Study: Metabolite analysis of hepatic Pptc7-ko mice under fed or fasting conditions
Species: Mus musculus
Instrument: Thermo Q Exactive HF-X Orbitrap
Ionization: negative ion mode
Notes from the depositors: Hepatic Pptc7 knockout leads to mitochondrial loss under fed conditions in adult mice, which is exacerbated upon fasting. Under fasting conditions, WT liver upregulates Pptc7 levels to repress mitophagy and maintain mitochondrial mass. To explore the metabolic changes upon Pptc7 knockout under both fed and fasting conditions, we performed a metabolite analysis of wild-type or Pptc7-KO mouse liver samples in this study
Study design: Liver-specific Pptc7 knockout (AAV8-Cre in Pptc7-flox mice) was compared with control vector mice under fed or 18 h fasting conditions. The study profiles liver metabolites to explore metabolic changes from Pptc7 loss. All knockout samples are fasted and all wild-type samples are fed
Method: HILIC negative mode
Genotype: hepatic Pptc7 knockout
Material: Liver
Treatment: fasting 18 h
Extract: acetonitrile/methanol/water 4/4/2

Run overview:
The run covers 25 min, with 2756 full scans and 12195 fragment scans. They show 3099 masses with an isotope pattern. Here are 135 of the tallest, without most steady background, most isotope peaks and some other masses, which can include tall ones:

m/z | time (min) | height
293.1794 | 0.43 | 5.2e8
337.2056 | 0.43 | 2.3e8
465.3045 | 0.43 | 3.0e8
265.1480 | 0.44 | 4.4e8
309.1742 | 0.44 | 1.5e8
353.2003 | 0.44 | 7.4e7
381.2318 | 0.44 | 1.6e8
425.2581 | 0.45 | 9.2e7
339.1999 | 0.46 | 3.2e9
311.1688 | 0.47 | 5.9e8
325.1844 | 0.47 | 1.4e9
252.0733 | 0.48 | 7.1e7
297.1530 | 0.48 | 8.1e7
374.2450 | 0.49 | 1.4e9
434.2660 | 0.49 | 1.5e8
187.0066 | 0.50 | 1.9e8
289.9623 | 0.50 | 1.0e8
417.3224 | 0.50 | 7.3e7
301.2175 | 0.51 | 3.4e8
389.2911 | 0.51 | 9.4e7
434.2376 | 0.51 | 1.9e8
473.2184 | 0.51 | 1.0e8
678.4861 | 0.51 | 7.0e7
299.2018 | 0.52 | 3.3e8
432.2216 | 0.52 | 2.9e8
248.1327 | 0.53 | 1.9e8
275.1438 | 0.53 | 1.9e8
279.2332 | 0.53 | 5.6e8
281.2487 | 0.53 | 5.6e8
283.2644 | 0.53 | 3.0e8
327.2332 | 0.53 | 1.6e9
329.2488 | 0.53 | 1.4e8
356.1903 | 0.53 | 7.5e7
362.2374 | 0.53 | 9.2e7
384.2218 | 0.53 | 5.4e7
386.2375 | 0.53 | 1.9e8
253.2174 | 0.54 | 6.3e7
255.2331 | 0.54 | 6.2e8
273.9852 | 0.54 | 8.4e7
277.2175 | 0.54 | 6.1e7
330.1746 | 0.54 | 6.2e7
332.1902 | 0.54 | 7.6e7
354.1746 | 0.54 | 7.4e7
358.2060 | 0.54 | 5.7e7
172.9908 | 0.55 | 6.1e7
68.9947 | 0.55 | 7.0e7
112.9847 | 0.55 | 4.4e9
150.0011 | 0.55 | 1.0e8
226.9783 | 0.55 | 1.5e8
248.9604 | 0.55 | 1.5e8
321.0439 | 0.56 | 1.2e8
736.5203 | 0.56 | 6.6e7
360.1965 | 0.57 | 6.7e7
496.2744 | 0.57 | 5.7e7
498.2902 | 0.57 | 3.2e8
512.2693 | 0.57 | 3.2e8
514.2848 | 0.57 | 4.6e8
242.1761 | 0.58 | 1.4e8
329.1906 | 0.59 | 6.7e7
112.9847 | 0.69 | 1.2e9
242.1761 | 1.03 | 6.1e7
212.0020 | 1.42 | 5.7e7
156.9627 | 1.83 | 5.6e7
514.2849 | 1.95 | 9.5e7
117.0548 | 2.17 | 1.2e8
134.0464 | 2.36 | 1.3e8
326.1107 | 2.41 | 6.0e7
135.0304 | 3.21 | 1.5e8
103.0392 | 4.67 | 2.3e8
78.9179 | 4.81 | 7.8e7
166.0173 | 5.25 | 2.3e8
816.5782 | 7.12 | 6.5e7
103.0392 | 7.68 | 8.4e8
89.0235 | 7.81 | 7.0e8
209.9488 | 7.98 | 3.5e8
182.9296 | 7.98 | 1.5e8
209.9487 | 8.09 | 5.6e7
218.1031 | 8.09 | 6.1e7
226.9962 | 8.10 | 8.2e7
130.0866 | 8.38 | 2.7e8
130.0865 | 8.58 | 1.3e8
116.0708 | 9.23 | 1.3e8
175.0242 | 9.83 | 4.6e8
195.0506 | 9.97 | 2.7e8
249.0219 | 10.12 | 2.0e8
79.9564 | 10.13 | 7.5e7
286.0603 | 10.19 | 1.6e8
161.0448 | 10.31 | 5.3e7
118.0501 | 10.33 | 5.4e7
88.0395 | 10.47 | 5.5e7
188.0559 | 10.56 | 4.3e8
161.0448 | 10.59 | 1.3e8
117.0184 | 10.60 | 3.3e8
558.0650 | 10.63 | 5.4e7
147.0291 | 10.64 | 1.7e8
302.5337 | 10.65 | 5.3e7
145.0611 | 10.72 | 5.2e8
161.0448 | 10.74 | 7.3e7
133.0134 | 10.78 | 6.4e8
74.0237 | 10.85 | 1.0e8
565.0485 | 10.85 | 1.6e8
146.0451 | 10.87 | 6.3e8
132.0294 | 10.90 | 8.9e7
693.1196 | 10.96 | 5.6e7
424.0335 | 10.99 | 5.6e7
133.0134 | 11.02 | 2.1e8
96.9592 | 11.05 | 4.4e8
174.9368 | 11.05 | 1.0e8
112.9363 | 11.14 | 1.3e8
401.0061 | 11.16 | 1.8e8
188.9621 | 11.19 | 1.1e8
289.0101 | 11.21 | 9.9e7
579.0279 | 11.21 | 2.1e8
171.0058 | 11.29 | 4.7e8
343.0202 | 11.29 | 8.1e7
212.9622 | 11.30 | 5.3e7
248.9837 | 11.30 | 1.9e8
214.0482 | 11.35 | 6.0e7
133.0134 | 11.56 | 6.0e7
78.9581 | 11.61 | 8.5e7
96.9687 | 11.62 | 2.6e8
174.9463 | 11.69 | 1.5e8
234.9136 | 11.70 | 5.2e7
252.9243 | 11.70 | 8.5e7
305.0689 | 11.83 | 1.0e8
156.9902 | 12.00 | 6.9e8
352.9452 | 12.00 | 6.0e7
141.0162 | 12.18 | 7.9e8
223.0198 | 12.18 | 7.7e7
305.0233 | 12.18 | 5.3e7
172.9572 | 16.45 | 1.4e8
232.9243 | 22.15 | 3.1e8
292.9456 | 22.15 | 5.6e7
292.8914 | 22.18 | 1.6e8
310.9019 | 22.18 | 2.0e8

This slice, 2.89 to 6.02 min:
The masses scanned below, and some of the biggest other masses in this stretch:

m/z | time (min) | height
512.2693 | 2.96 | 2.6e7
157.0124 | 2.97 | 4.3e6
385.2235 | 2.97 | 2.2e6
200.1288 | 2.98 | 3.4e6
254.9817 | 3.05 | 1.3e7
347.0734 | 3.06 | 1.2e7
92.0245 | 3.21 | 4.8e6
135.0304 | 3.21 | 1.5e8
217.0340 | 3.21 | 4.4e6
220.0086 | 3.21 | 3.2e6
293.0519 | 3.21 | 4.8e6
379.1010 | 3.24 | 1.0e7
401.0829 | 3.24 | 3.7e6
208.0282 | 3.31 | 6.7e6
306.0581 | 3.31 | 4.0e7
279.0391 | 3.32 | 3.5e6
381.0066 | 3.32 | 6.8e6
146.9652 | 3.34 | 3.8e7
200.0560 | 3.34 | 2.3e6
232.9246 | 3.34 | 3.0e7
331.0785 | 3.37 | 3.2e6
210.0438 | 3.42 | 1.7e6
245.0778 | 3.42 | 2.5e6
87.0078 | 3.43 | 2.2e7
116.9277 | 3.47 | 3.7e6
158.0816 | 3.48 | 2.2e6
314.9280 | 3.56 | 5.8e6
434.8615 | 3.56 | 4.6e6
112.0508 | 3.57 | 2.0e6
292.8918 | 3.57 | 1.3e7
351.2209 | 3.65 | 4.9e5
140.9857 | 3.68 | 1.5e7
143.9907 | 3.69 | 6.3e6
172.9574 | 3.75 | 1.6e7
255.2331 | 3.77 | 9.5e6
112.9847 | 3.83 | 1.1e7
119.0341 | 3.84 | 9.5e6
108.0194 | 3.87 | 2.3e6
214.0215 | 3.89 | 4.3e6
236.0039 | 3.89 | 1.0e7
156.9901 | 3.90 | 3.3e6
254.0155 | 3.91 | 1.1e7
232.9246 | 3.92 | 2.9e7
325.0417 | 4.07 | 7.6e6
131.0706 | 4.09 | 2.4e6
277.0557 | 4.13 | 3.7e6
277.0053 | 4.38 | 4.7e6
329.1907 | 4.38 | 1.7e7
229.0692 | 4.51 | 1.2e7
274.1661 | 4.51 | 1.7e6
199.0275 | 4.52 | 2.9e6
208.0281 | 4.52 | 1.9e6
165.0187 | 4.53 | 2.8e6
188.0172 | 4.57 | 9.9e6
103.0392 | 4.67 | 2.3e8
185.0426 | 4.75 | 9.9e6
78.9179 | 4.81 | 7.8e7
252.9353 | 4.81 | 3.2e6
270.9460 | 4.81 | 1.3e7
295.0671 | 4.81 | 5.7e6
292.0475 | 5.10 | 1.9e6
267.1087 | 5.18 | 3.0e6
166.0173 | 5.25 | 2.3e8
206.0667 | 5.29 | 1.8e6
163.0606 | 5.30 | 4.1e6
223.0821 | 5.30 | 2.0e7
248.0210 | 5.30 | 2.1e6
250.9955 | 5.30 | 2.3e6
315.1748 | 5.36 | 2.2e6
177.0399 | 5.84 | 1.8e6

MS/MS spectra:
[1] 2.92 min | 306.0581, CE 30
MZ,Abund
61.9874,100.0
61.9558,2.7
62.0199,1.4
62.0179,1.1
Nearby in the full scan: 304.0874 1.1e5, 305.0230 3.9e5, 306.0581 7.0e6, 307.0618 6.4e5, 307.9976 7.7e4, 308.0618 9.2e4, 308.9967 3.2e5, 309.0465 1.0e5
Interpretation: Reads as inorganic or metal-containing ion. (p = 0.65)

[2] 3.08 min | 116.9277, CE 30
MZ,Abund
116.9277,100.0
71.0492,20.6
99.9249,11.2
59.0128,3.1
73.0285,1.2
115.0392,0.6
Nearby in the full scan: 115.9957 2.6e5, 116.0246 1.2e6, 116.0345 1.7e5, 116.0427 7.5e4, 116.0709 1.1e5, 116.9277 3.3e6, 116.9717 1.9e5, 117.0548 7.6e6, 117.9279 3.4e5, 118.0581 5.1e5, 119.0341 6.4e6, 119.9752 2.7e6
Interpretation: No annotation. The spectrum may be mixed.

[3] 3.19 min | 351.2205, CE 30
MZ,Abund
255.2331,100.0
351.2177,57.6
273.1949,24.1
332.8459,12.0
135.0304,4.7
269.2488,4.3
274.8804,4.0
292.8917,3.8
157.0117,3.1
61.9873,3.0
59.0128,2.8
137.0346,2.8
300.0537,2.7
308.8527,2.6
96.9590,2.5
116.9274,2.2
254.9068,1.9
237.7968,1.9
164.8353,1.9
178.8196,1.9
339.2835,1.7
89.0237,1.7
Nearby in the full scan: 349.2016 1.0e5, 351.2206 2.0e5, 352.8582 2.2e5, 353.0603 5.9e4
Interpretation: Formula candidates: C17H35O5S- 0.09.

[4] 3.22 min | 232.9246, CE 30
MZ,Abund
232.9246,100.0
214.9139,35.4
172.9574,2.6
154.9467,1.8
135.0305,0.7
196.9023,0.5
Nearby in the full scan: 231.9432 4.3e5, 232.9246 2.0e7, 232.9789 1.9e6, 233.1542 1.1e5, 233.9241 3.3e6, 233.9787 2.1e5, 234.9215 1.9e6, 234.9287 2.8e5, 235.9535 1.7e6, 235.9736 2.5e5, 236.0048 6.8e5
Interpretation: Reads as inorganic or metal-containing ion. (p = 0.80)

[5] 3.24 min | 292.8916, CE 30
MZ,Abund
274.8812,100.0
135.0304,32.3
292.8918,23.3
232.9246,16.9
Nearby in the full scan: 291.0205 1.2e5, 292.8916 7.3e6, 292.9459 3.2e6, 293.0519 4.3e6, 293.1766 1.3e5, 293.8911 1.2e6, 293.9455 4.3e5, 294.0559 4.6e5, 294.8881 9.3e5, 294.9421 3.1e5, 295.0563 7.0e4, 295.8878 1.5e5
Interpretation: Ion formula probably C5H3Cl2O8S-. (p = 0.69) The spectrum may be mixed.

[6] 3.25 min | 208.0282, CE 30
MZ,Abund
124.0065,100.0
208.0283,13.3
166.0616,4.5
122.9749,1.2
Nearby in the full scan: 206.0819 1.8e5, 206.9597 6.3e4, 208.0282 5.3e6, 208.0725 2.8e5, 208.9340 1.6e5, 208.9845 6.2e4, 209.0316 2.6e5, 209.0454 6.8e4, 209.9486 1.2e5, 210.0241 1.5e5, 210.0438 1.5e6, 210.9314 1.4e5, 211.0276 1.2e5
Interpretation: Ion formula probably C6H10NO5S-. (p = 0.58).
Candidates for C6H11NO5S [M-H]-, with the chance of each:
- 13% 2-(3-oxobutanoylamino)ethanesulfonic acid, CC(=O)CC(=O)NCCS(=O)(=O)O (in silico)
- 87% none of these

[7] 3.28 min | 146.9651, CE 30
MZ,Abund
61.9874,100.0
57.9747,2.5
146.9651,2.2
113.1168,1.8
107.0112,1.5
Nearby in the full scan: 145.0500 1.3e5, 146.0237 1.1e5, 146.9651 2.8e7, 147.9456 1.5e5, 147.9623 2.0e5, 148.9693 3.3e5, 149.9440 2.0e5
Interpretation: Reads as inorganic or metal-containing ion. (p = 0.65)

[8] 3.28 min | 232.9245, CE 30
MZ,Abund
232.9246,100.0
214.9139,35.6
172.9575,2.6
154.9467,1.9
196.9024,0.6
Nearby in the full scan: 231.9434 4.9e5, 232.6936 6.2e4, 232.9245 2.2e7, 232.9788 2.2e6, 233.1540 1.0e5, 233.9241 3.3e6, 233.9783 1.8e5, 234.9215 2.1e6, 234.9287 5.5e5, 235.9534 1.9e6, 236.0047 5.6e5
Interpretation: Reads as inorganic or metal-containing ion. (p = 0.80)

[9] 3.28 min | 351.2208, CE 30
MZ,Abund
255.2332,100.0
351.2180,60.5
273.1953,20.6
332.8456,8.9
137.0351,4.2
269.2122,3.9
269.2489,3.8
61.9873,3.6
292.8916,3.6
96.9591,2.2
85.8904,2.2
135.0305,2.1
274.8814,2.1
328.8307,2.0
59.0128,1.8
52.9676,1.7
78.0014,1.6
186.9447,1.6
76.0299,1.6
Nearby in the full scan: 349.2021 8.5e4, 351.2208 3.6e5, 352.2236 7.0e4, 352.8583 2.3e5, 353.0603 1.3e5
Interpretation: Formula candidates: C17H35O5S- 0.10.

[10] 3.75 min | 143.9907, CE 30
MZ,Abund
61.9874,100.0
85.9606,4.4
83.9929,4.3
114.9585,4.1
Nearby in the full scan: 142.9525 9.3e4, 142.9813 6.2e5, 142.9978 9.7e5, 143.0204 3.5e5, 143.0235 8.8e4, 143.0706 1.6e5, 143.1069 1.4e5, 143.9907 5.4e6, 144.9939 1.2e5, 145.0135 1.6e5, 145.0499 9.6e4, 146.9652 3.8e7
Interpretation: Reads as inorganic or metal-containing ion. (p = 0.65)

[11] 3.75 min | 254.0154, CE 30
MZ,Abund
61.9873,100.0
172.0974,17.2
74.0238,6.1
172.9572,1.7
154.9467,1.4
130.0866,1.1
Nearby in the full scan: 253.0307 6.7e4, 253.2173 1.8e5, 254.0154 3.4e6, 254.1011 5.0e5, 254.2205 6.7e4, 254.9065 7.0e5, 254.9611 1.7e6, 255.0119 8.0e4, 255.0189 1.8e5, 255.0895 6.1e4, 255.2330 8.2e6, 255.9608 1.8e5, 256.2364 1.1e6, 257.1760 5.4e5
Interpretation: Formula candidates: C7H12NO5S2- 0.51.

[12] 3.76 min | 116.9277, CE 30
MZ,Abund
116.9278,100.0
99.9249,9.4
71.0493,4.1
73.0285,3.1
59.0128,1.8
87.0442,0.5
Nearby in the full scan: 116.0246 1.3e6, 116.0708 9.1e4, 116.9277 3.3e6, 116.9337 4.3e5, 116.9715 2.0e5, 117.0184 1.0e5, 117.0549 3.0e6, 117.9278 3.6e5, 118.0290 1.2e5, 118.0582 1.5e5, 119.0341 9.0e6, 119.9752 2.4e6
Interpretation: Unknown. The spectrum may be mixed.

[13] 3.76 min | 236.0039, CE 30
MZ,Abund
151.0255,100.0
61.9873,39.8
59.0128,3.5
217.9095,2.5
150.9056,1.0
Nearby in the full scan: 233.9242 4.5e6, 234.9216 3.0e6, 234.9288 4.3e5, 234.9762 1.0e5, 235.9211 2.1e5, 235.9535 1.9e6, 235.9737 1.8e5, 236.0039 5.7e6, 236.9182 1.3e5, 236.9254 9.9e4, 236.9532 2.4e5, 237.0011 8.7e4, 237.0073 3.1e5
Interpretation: Formula candidates: C7H10NO4S2- 0.19.

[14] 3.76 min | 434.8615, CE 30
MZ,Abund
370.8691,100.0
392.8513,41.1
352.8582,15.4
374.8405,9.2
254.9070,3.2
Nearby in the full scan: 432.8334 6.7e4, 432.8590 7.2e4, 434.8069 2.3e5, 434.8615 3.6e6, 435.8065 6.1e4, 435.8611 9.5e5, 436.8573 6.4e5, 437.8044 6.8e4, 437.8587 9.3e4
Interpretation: Reads as inorganic or metal-containing ion. (p = 0.80)

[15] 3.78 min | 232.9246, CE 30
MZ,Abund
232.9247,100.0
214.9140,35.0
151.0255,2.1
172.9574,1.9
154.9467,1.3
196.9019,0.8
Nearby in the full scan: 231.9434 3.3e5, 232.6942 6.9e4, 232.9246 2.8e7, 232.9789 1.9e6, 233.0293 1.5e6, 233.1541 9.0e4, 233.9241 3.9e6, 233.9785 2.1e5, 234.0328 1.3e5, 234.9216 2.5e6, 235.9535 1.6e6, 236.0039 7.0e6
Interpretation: Reads as inorganic or metal-containing ion. (p = 0.80)

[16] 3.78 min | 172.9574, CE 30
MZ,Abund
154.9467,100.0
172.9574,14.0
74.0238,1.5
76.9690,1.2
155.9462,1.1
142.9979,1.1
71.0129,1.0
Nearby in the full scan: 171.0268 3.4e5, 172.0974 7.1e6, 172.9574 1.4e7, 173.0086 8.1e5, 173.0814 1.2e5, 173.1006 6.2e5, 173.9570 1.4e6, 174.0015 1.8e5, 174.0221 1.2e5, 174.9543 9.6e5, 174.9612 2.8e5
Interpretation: Formula candidates: C5H2ClN2OS- 0.34. Precursor loses H2O to 154.9467.

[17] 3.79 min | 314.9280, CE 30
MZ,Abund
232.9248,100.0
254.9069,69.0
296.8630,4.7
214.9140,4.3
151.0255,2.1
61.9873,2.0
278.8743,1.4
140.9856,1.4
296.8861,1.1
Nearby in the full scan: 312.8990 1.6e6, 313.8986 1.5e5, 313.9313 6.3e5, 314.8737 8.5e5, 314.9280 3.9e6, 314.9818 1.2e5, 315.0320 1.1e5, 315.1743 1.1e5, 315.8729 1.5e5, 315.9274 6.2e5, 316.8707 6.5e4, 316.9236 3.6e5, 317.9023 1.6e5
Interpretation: Reads as inorganic or metal-containing ion. (p = 0.80)

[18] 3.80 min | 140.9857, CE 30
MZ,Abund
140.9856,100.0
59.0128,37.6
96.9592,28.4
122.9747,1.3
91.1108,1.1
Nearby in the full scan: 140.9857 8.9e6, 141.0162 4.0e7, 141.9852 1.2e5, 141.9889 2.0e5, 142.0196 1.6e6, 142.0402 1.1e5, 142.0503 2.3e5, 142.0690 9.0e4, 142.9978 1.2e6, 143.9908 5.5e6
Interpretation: Ion formula probably C2H5O5S-. (p = 0.89) The spectrum may be mixed.

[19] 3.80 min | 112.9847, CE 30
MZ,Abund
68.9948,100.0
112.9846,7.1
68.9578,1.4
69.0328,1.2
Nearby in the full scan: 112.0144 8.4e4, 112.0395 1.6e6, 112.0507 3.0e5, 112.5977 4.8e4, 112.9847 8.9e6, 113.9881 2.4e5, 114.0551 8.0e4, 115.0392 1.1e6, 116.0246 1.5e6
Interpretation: [M-H]- of C2HF3O2, probably Trifluoroacetic acid, O=C(O)C(F)(F)F. This scan alone may not settle the call. (p = 0.77).
Candidates for C2HF3O2 [M-H]-, with the chance of each:
- 77% Trifluoroacetic acid, O=C(O)C(F)(F)F
- 23% none of these

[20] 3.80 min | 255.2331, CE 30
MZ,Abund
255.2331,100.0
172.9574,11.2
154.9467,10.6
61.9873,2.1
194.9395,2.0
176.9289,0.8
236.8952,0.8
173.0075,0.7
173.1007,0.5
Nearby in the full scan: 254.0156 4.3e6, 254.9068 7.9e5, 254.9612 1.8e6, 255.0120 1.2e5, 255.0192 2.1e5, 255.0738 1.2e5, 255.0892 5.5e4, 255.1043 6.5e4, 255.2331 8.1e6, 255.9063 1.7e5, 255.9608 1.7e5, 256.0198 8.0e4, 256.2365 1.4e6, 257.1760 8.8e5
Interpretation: Ion formula probably C16H31O2-.

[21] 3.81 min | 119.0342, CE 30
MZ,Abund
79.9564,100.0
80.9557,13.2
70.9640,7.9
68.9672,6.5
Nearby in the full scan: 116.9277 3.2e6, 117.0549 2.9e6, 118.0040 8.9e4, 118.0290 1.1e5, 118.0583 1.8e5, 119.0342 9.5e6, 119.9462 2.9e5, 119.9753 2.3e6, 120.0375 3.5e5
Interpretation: Ion formula probably C4H7O4-. This scan alone may not settle the call. Much of the strong signal is not assigned to this ion.

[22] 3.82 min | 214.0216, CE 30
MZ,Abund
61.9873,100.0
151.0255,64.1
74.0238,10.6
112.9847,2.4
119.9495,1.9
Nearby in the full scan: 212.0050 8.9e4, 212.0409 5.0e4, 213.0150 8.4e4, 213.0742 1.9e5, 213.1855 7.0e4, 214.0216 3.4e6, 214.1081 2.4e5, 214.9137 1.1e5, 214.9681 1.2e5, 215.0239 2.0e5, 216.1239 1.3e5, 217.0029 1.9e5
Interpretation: Formula candidates: C5H12NO4S2- 0.25.

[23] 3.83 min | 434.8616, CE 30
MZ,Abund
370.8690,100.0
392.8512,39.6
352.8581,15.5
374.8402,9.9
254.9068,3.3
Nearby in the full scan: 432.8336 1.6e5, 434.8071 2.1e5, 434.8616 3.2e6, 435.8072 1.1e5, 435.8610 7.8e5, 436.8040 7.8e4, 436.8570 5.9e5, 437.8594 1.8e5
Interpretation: Reads as inorganic or metal-containing ion. (p = 0.80)

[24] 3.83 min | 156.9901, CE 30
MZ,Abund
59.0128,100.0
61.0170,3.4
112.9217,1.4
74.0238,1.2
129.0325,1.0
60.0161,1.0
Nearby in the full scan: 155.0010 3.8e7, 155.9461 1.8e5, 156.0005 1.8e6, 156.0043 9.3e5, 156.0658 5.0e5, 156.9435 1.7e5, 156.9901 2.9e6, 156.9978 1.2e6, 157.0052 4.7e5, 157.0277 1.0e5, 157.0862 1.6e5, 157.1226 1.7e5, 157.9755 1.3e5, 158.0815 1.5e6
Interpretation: Precursor loses H3PO4 to 59.0128.

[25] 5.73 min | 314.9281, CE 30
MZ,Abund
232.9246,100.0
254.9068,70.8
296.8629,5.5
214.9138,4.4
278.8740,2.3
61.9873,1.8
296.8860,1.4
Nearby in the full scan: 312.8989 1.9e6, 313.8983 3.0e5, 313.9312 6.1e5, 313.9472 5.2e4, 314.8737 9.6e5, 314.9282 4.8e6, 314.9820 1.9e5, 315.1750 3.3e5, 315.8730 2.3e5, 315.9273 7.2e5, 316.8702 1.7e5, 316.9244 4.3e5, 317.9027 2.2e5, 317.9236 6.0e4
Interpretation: Reads as inorganic or metal-containing ion. (p = 0.80)

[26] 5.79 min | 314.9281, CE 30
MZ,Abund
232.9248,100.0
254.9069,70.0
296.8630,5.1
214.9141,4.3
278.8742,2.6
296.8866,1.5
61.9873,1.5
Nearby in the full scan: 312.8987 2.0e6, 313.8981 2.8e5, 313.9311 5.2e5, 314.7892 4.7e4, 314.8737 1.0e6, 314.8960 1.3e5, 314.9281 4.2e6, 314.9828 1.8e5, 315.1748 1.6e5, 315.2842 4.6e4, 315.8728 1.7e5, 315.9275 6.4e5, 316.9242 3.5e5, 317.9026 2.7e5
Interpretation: Reads as inorganic or metal-containing ion. (p = 0.80)

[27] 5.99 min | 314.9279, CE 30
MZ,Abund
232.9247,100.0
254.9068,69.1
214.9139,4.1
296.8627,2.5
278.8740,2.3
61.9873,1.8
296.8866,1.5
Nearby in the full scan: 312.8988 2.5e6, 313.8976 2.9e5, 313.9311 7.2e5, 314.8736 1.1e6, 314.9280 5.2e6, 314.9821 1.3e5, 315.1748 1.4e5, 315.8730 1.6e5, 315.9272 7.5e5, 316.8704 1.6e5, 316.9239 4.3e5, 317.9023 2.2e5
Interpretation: Reads as inorganic or metal-containing ion. (p = 0.80)

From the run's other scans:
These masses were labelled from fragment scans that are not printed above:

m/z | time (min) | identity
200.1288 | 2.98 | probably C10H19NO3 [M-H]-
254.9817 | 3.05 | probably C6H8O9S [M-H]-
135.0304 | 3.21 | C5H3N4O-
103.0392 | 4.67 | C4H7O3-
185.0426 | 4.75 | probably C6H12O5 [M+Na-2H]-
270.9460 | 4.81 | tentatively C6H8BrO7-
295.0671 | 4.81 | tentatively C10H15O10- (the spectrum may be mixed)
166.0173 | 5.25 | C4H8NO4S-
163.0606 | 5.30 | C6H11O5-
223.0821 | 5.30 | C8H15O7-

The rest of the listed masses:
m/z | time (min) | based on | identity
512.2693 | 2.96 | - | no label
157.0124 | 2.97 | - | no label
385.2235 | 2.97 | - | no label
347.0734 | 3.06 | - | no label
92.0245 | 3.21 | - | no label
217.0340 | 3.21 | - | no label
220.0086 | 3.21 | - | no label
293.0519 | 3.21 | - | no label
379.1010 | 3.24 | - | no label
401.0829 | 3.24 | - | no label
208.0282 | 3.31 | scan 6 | tentatively C6H10NO5S-
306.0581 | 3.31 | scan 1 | probably an inorganic or metal-containing ion
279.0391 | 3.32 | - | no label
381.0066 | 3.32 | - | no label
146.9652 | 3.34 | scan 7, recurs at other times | probably an inorganic or metal-containing ion (perhaps background, or a peak's tail)
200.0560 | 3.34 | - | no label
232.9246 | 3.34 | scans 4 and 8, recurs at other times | probably an inorganic or metal-containing ion (perhaps background, or a peak's tail)
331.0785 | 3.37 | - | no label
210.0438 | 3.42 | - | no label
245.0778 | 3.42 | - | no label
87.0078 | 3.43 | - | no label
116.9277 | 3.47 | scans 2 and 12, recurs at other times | no label (perhaps background, or a peak's tail)
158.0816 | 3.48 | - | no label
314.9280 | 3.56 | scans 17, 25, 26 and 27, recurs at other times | probably an inorganic or metal-containing ion (perhaps background, or a peak's tail)
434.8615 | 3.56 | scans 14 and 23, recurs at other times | probably an inorganic or metal-containing ion (perhaps background, or a peak's tail)
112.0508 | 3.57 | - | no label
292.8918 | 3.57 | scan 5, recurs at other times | tentatively C5H3Cl2O8S- (the spectrum may be mixed) (perhaps background, or a peak's tail)
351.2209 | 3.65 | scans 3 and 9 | no label
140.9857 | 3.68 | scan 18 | tentatively C2H5O5S- (the spectrum may be mixed)
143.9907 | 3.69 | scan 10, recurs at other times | probably an inorganic or metal-containing ion (perhaps background, or a peak's tail)
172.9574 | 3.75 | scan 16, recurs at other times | no label (perhaps background, or a peak's tail)
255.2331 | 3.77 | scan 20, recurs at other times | tentatively C16H31O2- (perhaps background, or a peak's tail)
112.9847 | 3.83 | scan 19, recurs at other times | likely Trifluoroacetic acid, C2HF3O2 [M-H]-, usually a lab contaminant (perhaps background, or a peak's tail)
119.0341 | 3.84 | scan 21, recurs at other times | tentatively C4H7O4- (the spectrum may be mixed) (perhaps background, or a peak's tail)
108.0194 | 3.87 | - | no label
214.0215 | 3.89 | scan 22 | no label
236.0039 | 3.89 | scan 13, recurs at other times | no label (perhaps background, or a peak's tail)
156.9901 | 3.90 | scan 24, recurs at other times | no label (perhaps background, or a peak's tail)
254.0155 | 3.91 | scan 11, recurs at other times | no label (perhaps background, or a peak's tail)
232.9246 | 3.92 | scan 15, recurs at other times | probably an inorganic or metal-containing ion (perhaps background, or a peak's tail)
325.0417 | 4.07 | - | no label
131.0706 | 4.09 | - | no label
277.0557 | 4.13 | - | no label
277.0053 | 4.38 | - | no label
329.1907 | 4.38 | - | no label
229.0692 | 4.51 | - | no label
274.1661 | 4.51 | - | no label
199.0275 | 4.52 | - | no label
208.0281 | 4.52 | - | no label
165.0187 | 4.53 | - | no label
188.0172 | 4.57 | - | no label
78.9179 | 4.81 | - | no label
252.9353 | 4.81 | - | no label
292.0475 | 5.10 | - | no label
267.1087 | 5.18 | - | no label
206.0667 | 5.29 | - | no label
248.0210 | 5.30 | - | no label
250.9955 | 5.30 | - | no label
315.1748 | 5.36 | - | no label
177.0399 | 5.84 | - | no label